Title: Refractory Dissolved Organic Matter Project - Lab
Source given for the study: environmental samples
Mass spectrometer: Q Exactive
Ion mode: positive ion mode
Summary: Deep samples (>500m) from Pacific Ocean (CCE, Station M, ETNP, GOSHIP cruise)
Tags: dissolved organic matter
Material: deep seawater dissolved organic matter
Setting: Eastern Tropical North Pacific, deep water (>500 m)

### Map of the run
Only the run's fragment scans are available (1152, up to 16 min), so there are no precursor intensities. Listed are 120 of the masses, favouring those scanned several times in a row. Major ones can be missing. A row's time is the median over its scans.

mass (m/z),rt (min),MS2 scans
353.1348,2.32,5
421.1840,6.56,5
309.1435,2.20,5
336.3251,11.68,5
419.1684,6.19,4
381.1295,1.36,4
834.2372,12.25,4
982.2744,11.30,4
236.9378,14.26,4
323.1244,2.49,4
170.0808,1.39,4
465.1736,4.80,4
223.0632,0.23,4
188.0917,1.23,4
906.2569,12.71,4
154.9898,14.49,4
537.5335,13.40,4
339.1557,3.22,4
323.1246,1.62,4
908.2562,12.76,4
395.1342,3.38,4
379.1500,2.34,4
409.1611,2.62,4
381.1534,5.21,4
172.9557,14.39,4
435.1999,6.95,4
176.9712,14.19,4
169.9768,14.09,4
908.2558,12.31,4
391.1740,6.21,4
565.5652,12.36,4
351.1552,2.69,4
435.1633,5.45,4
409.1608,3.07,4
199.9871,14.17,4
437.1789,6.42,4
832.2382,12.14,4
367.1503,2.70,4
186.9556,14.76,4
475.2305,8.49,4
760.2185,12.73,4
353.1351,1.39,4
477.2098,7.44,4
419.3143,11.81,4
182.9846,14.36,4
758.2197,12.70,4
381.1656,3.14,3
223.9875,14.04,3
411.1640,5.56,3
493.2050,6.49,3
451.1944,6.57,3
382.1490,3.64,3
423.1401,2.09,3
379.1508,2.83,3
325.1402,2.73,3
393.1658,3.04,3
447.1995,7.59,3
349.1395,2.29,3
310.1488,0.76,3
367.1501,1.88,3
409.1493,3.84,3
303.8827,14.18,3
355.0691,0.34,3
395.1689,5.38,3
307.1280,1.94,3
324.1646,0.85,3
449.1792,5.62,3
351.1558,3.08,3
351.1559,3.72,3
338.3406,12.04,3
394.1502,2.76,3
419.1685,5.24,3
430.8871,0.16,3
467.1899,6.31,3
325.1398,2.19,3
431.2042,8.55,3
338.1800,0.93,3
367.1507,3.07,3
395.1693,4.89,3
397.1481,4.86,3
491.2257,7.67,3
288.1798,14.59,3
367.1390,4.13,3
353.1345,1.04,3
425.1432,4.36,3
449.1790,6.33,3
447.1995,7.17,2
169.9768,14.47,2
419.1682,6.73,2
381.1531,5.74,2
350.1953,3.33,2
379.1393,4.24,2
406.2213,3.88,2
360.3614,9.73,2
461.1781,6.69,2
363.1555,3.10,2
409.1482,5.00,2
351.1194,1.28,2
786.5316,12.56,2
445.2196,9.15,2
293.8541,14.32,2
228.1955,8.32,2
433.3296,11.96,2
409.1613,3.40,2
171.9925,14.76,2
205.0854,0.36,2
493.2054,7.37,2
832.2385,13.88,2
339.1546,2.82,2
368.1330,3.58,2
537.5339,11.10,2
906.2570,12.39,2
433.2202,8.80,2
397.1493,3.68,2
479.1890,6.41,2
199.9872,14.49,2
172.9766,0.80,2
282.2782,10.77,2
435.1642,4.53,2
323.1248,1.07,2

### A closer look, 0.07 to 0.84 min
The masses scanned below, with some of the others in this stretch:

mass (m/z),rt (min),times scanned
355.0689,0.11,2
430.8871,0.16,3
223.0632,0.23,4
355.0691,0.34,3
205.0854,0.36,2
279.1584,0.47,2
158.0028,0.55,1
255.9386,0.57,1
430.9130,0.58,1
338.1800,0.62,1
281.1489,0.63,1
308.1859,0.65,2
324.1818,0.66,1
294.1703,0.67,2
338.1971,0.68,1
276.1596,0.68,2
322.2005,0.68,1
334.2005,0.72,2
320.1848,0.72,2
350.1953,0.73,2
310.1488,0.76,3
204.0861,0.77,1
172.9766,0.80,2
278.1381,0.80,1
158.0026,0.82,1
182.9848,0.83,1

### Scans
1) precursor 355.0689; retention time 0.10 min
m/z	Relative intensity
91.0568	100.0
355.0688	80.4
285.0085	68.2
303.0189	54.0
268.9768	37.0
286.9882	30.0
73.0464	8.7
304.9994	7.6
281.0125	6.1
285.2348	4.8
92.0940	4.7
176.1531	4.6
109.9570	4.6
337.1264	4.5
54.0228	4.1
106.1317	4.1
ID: Likely siloxane background ion. This scan alone may not settle the call. Estimated probability 0.93.

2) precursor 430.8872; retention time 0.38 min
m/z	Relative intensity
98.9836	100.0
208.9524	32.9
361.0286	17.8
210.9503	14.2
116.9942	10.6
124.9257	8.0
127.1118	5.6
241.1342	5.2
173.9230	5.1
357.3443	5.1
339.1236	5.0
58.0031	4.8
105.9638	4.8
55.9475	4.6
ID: Likely inorganic or metal-containing ion. Estimated probability 0.80.

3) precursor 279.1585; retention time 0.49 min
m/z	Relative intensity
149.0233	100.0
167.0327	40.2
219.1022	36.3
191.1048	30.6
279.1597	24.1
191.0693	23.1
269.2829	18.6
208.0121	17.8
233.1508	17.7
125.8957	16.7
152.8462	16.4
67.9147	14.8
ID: Likely formula C16H22O4 ([M+H]+, ion C16H23O4+).

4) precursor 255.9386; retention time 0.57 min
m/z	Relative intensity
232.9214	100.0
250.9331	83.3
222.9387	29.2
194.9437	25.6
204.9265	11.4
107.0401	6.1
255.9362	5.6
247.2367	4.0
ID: Likely inorganic or metal-containing ion. Estimated probability 0.80.

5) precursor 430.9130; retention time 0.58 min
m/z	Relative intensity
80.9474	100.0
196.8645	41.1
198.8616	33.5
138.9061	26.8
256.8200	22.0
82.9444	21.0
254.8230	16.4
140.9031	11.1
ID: Likely salt cluster ion. Estimated probability 0.80.

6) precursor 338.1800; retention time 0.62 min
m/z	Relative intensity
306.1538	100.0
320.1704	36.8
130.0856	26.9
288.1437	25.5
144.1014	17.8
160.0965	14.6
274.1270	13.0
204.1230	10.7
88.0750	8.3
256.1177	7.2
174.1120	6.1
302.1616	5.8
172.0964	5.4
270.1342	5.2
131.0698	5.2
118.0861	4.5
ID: Likely formula C14H27NO8 ([M+H]+, ion C14H28NO8+). Estimated probability 0.94.
Peak formulas, by exact mass:
  306.1538 C13H24NO7+ loss of CH4O
  288.1437 C13H22NO6+
  274.1270 C12H20NO6+
  256.1177 C12H18NO5+
  204.1230 C9H18NO4+ loss of C5H10O4
  174.1120 C8H16NO3+ loss of C6H12O5
  172.0964 C8H14NO3+ loss of C6H14O5
  160.0965 C7H14NO3+ loss of C7H14O5
  144.1014 C7H14NO2+ loss of C7H14O6
  131.0698 C6H11O3+
  130.0856 C6H12NO2+
  118.0861 C5H12NO2+
  88.0750 C4H10NO+

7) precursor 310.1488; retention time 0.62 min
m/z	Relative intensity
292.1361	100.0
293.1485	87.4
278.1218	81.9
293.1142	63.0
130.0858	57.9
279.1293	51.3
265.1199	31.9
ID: The ion is C12H24NO8+. This scan alone may not settle the call.

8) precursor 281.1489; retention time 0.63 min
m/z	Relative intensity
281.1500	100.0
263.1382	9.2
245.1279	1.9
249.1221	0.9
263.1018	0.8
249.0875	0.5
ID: Likely formula C14H20N2O4 ([M+H]+, ion C14H21N2O4+). Estimated probability 0.82.
Peak formulas, by exact mass:
  281.1500 C14H21N2O4+ (precursor)
  263.1382 C14H19N2O3+ loss of H2O
  249.1221 C13H17N2O3+ loss of CH4O
  245.1279 C14H17N2O2+ loss of 2 H2O

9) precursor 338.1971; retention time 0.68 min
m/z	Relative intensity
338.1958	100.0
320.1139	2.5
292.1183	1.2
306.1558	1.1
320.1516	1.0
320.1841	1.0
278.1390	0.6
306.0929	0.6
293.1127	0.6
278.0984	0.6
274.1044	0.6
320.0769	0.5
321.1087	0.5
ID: Ion formula probably C18H28NO5+. This ion alone may not settle the call.

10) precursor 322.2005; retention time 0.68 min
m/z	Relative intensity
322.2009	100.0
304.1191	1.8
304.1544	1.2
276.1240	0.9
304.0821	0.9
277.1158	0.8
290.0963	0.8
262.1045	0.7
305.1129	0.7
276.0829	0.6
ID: Ion formula probably C18H28NO4+. This scan alone may not settle the call.

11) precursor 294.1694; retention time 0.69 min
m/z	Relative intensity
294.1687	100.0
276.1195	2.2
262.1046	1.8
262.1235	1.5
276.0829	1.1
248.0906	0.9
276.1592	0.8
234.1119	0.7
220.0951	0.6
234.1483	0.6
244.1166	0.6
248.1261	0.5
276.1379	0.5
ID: Ion formula probably C16H24NO4+.

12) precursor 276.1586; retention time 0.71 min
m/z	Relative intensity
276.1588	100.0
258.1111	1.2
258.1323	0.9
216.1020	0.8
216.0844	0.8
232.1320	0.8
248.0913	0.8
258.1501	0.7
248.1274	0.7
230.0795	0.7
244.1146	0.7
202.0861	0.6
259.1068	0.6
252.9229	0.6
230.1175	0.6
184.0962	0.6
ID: Ion formula probably C16H22NO3+.

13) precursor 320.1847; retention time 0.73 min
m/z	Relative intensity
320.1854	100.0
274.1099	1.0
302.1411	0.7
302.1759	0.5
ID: Ion formula probably C18H26NO4+. This scan alone may not settle the call.

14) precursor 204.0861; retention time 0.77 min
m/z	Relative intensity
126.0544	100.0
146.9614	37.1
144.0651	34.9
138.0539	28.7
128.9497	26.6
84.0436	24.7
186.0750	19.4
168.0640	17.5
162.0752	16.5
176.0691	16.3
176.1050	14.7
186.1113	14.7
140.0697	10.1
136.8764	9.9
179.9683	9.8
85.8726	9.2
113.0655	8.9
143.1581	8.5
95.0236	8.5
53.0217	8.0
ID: Neutral losses: H2O to 186.0750, 2 H2O to 168.0640, C2H2O to 162.0752, C2H4O2 to 144.0651. By mass alone: 144.0651 C6H10NO3+, 140.0697 C7H10NO2+, 126.0544 C6H8NO2+, 95.0236 C4H3N2O+, 84.0436 C4H6NO+. Often a marker: 84.0436 (glutamate or glutamine fragment); isomers are possible. No formula scored well. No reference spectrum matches.

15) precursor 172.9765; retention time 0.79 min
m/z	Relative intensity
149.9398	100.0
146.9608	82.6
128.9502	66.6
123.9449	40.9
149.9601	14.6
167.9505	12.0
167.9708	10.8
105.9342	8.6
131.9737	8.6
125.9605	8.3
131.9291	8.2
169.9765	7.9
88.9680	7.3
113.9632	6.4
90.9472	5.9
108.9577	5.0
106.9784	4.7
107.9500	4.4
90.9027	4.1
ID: Likely inorganic or metal-containing ion. Estimated probability 0.80.

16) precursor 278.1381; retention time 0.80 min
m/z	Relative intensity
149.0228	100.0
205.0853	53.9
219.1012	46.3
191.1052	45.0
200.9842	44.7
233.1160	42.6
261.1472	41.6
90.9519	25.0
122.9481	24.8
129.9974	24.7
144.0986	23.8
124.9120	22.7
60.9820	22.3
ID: The ion is C15H20NO4+. Estimated probability 0.92.
Peak formulas, by exact mass:
  233.1160 C14H17O3+ loss of CH3NO
  219.1012 C13H15O3+ loss of C2H5NO
  205.0853 C12H13O3+ loss of C3H7NO
  191.1052 C12H15O2+ loss of C3H5NO2
  149.0228 C8H5O3+ loss of C7H15NO

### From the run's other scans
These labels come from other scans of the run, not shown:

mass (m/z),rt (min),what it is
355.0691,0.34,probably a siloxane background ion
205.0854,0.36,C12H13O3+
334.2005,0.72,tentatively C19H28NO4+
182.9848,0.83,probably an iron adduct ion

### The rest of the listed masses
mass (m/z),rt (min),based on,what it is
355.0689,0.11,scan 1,probably a siloxane background ion
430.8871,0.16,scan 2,probably an inorganic or metal-containing ion
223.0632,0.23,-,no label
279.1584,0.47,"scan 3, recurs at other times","probably C16H22O4 [M+H]+ (perhaps background, or a peak's tail)"
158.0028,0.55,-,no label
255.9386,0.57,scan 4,probably an inorganic or metal-containing ion
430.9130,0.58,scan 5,probably a salt cluster ion
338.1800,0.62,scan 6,probably C14H27NO8 [M+H]+
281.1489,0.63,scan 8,probably C14H20N2O4 [M+H]+
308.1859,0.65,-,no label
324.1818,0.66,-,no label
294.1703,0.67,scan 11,tentatively C16H24NO4+
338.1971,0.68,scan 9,tentatively C18H28NO5+
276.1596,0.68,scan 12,tentatively C16H22NO3+
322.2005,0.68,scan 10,tentatively C18H28NO4+
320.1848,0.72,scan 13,tentatively C18H26NO4+
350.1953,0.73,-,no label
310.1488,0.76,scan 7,probably C12H24NO8+
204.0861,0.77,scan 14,no label
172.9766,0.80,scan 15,probably an inorganic or metal-containing ion
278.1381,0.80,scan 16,C15H20NO4+
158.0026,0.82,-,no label